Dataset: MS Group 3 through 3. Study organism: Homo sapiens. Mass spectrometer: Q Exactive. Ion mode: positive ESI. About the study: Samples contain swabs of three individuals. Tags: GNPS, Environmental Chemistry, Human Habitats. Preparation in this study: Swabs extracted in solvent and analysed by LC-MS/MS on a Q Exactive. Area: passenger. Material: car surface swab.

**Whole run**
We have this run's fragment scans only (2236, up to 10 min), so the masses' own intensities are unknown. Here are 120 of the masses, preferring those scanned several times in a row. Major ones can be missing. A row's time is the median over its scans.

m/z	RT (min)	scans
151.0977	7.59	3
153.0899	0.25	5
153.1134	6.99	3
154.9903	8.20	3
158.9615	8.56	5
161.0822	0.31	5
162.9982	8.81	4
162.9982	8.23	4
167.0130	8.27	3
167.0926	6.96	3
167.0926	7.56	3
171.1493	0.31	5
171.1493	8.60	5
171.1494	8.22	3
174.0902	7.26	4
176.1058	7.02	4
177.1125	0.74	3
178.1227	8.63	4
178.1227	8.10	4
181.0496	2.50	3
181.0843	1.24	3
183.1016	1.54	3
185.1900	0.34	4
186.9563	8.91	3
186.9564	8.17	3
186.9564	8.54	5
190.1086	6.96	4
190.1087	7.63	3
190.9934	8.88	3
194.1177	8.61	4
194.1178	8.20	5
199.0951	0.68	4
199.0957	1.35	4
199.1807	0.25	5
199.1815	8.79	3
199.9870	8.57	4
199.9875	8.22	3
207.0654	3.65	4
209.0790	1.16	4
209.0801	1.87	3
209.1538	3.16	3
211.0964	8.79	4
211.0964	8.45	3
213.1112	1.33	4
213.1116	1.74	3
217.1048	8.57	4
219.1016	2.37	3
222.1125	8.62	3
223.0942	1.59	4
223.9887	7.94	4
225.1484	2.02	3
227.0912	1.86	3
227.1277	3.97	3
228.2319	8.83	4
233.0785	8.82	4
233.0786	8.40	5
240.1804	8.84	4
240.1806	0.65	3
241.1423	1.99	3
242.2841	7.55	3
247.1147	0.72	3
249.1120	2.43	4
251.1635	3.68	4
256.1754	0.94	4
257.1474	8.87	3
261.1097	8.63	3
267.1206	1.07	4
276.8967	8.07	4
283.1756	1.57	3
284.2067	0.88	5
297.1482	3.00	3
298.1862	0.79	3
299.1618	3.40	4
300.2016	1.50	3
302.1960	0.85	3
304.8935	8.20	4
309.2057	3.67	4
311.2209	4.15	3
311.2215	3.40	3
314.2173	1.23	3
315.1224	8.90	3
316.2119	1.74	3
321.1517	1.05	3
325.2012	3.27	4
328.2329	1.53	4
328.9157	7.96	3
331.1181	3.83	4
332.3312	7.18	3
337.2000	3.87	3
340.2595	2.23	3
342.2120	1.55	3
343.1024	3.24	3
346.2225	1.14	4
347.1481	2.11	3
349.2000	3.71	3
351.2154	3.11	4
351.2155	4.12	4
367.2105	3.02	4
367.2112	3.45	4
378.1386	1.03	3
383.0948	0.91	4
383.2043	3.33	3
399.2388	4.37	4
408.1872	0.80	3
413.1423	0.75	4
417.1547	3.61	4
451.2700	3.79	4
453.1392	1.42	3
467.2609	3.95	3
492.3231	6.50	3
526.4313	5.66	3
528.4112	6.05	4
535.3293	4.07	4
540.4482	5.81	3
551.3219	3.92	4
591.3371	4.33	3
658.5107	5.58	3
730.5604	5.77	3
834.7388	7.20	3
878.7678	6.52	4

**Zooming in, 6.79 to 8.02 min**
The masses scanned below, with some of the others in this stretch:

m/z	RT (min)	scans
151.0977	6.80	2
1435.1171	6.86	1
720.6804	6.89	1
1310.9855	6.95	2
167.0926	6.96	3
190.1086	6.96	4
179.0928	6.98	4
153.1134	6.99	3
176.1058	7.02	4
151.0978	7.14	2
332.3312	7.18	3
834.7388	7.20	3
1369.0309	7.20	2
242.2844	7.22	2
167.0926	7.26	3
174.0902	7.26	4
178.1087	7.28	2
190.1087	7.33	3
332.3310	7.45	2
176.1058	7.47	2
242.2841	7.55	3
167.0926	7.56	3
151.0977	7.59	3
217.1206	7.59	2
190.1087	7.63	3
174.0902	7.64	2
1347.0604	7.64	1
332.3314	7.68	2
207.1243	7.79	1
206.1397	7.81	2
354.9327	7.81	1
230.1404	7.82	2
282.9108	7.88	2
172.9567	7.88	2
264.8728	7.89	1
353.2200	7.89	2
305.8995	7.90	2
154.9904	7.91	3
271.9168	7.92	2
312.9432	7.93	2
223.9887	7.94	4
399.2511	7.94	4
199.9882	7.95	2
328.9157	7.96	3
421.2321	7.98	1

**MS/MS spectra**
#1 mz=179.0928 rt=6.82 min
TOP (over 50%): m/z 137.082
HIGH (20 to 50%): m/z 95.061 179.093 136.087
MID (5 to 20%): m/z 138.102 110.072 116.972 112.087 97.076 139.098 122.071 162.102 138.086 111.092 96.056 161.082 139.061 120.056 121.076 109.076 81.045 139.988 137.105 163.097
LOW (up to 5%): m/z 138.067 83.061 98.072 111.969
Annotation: C8H11N4O+; most likely C8H10N4O as [M+H]+. No structure assigned. Estimated probability 0.83.
Assigned peaks:
179.093 C8H11N4O+ precursor
161.082 C8H9N4+ (H2O lost)
139.061 C5H7N4O+ (C3H4 lost)
137.082 C6H9N4+ (C2H2O lost)
136.087 C7H10N3+ (HNCO lost)
122.071 C6H8N3+ (C2H3NO lost)
121.076 C7H9N2+ (CH2N2O lost)
120.056 C6H6N3+ (C2H5NO lost)
112.087 C5H10N3+ (C3HNO lost)
111.092 C6H11N2+ (C2N2O lost)
110.072 C5H8N3+ (C3H3NO lost)
109.076 C6H9N2+ (C2H2N2O lost)
98.072 C4H8N3+ (C4H3NO lost)
97.076 C5H9N2+ (C3H2N2O lost)
96.056 C4H6N3+ (C4H5NO lost)
95.061 C5H7N2+ (C3H4N2O lost)
83.061 C4H7N2+ (C4H4N2O lost)
81.045 C4H5N2+ (C4H6N2O lost)

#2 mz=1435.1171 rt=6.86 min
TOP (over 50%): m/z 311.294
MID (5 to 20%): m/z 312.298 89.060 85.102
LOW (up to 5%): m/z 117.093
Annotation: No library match. No confident formula. Low-mass fragments fit 89.060 C4H9O2+, 85.102 C6H13+. Possible markers: 89.060 (polyethylene glycol unit).

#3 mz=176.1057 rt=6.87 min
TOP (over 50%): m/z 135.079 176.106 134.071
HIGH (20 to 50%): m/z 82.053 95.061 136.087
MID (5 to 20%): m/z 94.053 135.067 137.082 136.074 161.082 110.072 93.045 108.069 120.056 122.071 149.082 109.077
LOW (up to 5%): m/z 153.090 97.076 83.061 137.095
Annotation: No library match. No confident formula. Low-mass fragments fit 149.082 C7H9N4+, 137.082 C6H9N4+, 136.087 C7H10N3+, 134.071 C7H8N3+, 122.071 C6H8N3+, 120.056 C6H6N3+, 109.077 C6H9N2+.

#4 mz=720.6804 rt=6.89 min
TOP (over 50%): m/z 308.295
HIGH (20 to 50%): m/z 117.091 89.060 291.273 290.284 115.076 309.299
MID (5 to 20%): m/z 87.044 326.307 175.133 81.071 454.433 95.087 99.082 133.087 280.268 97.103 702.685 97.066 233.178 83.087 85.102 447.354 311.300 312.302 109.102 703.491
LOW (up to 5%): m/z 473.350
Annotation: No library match. No confident formula. Low-mass fragments fit 117.091 C6H13O2+, 115.076 C6H11O2+, 89.060 C4H9O2+, 87.044 C4H7O2+. Possible markers: 89.060 (polyethylene glycol unit).

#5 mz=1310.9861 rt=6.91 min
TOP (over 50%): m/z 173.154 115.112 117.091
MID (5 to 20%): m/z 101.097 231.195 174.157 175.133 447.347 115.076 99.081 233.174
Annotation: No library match. No confident formula. Low-mass fragments fit 117.091 C6H13O2+, 115.112 C7H15O+, 115.076 C6H11O2+, 101.097 C6H13O+, 99.081 C6H11O+.

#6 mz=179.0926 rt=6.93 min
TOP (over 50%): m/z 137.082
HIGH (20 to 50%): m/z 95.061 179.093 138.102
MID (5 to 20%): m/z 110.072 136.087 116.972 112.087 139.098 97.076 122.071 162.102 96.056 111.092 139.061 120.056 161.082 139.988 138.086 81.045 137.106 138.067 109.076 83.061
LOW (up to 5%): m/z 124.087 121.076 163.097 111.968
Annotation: C8H11N4O+; most likely C8H10N4O as [M+H]+. No structure assigned. Estimated probability 0.83.
Assigned peaks:
179.093 C8H11N4O+ precursor
161.082 C8H9N4+ (H2O lost)
139.061 C5H7N4O+ (C3H4 lost)
137.082 C6H9N4+ (C2H2O lost)
136.087 C7H10N3+ (HNCO lost)
124.087 C6H10N3+ (C2HNO lost)
122.071 C6H8N3+ (C2H3NO lost)
121.076 C7H9N2+ (CH2N2O lost)
120.056 C6H6N3+ (C2H5NO lost)
112.087 C5H10N3+ (C3HNO lost)
111.092 C6H11N2+ (C2N2O lost)
110.072 C5H8N3+ (C3H3NO lost)
109.076 C6H9N2+ (C2H2N2O lost)
97.076 C5H9N2+ (C3H2N2O lost)
96.056 C4H6N3+ (C4H5NO lost)
95.061 C5H7N2+ (C3H4N2O lost)
83.061 C4H7N2+ (C4H4N2O lost)
81.045 C4H5N2+ (C4H6N2O lost)

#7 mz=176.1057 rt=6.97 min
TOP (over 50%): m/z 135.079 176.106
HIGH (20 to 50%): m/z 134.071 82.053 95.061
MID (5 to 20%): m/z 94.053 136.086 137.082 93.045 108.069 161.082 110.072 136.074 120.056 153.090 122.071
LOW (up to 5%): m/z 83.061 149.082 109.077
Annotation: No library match. No confident formula. Low-mass fragments fit 161.082 C8H9N4+, 137.082 C6H9N4+, 134.071 C7H8N3+, 122.071 C6H8N3+, 120.056 C6H6N3+.

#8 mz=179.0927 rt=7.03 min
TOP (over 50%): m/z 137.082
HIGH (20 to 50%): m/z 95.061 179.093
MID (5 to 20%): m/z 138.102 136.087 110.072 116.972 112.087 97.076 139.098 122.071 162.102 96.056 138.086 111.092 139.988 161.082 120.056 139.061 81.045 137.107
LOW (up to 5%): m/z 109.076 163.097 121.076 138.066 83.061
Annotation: C8H11N4O+; most likely C8H10N4O as [M+H]+. No structure assigned. Estimated probability 0.83.
Assigned peaks:
179.093 C8H11N4O+ precursor
161.082 C8H9N4+ (H2O lost)
139.061 C5H7N4O+ (C3H4 lost)
138.066 C6H8N3O+ (C2H3N lost)
137.082 C6H9N4+ (C2H2O lost)
136.087 C7H10N3+ (HNCO lost)
122.071 C6H8N3+ (C2H3NO lost)
121.076 C7H9N2+ (CH2N2O lost)
120.056 C6H6N3+ (C2H5NO lost)
112.087 C5H10N3+ (C3HNO lost)
111.092 C6H11N2+ (C2N2O lost)
110.072 C5H8N3+ (C3H3NO lost)
109.076 C6H9N2+ (C2H2N2O lost)
97.076 C5H9N2+ (C3H2N2O lost)
96.056 C4H6N3+ (C4H5NO lost)
95.061 C5H7N2+ (C3H4N2O lost)
83.061 C4H7N2+ (C4H4N2O lost)
81.045 C4H5N2+ (C4H6N2O lost)

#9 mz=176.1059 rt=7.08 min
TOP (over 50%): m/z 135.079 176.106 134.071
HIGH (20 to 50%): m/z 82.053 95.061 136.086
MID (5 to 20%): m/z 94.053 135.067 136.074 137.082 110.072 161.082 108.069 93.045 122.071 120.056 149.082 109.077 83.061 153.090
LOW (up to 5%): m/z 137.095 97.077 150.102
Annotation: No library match. No confident formula. Low-mass fragments fit 149.082 C7H9N4+, 137.082 C6H9N4+, 136.086 C7H10N3+, 134.071 C7H8N3+, 122.071 C6H8N3+, 120.056 C6H6N3+, 110.072 C5H8N3+, 109.077 C6H9N2+.

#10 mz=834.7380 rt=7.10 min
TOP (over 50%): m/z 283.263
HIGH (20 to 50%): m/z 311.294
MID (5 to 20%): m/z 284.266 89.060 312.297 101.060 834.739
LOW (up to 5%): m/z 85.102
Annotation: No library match. No confident formula. Low-mass fragments fit 101.060 C5H9O2+, 89.060 C4H9O2+.

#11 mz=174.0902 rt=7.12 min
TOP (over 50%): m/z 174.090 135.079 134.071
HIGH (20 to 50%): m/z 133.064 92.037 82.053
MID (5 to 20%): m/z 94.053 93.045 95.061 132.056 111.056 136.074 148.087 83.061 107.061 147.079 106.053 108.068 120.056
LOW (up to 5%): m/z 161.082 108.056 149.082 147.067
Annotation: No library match. No confident formula. Low-mass fragments fit 134.071 C7H8N3+, 132.056 C7H6N3+, 120.056 C6H6N3+, 107.061 C6H7N2+.

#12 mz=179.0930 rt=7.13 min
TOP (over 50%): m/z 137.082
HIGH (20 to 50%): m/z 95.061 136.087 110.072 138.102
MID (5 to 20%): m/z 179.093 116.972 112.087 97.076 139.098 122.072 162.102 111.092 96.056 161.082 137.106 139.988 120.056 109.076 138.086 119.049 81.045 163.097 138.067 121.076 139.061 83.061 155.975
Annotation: C8H11N4O+; most likely C8H10N4O as [M+H]+. No structure assigned. Estimated probability 0.83.
Assigned peaks:
179.093 C8H11N4O+ precursor
161.082 C8H9N4+ (H2O lost)
139.061 C5H7N4O+ (C3H4 lost)
138.067 C6H8N3O+ (C2H3N lost)
137.082 C6H9N4+ (C2H2O lost)
136.087 C7H10N3+ (HNCO lost)
122.072 C6H8N3+ (C2H3NO lost)
121.076 C7H9N2+ (CH2N2O lost)
120.056 C6H6N3+ (C2H5NO lost)
112.087 C5H10N3+ (C3HNO lost)
111.092 C6H11N2+ (C2N2O lost)
110.072 C5H8N3+ (C3H3NO lost)
109.076 C6H9N2+ (C2H2N2O lost)
97.076 C5H9N2+ (C3H2N2O lost)
96.056 C4H6N3+ (C4H5NO lost)
95.061 C5H7N2+ (C3H4N2O lost)
83.061 C4H7N2+ (C4H4N2O lost)
81.045 C4H5N2+ (C4H6N2O lost)

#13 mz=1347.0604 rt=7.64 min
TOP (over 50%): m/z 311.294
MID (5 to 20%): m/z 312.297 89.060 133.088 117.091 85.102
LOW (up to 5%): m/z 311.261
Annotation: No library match. No confident formula. Low-mass fragments fit 117.091 C6H13O2+, 89.060 C4H9O2+, 85.102 C6H13+.

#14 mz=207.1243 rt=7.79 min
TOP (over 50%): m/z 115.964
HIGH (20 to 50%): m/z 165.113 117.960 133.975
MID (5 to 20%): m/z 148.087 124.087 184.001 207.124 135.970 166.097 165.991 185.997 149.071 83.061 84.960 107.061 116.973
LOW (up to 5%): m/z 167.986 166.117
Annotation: Composition C10H15N4O+; not identified further. This scan alone may not settle the call. Much of the strong signal is not assigned to this ion.

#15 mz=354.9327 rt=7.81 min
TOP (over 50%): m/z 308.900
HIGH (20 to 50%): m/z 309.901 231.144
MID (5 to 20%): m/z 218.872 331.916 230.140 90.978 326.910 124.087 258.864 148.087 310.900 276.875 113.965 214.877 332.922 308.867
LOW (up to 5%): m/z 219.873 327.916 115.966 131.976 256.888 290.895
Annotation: Likely inorganic or metal-containing ion. Estimated probability 0.80.

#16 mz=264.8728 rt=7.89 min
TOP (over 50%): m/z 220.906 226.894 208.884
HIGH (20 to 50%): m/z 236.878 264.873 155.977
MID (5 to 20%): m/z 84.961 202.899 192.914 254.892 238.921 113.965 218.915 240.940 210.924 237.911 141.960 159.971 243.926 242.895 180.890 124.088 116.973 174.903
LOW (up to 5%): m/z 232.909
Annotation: Likely inorganic or metal-containing ion. Estimated probability 0.80.

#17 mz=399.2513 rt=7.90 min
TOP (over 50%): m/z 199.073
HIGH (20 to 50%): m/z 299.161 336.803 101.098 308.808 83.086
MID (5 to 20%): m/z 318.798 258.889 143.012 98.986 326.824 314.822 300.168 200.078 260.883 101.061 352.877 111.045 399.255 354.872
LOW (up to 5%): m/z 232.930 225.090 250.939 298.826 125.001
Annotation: Tentatively Tri(butoxyethyl)phosphate, CCCCOCCOP(=O)(OCCOCCCC)OCCOCCCC (C18H39O7P, [M+H]+). Estimated probability 0.60. Class: Organic phosphoric acids and derivatives.
Assigned peaks:
399.255 C18H40O7P+ precursor
299.161 C12H28O6P+
199.073 C6H16O5P+
83.086 C6H11+
Candidates for C18H39O7P [M+H]+, with the chance of each:
Tri(butoxyethyl)phosphate, CCCCOCCOP(=O)(OCCOCCCC)OCCOCCCC: 0.66
tris[1-(2-methylpropoxy)ethyl] phosphate, CC(C)COC(C)OP(=O)(OC(C)OCC(C)C)OC(C)OCC(C)C: 0.13
something else: 0.21

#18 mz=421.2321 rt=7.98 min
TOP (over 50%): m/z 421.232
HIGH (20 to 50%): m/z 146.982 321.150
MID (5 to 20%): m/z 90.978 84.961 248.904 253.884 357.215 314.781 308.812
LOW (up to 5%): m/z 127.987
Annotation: Tentatively Tri(butoxyethyl)phosphate, CCCCOCCOP(=O)(OCCOCCCC)OCCOCCCC (C18H39O7P, [M+Na]+).

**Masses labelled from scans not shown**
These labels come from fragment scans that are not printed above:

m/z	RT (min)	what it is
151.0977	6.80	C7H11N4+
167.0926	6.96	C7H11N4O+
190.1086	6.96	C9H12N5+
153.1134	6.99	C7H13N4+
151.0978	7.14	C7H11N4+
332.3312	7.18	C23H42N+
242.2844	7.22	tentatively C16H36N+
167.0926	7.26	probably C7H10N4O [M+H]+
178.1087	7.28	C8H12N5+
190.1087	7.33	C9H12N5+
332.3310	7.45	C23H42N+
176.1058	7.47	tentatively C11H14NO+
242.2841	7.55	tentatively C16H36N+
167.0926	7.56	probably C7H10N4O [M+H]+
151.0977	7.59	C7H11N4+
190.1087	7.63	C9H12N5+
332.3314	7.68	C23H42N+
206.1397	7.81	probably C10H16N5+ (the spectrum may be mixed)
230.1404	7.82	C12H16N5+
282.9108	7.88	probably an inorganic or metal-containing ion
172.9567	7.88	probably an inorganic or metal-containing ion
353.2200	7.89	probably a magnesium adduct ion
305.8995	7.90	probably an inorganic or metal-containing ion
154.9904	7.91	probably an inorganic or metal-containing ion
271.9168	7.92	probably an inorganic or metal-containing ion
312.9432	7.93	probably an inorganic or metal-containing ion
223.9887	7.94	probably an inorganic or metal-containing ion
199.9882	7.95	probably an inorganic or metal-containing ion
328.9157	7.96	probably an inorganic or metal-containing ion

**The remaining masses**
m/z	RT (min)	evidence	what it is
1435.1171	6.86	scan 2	not assigned
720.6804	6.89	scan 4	not assigned
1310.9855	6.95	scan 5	not assigned
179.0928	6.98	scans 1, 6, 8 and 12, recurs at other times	probably C8H10N4O [M+H]+ (perhaps background, or a peak's tail)
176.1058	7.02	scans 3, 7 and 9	not assigned
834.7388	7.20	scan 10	not assigned
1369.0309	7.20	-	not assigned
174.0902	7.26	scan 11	not assigned
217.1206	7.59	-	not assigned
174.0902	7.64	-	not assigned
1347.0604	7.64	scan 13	not assigned
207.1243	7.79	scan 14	probably C10H15N4O+ (the spectrum may be mixed)
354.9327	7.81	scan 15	probably an inorganic or metal-containing ion
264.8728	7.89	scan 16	probably an inorganic or metal-containing ion
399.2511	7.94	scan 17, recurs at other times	tentatively Tri(butoxyethyl)phosphate, C18H39O7P [M+H]+, usually a lab contaminant (perhaps background, or a peak's tail)
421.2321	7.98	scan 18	tentatively Tri(butoxyethyl)phosphate, C18H39O7P [M+Na]+, usually a lab contaminant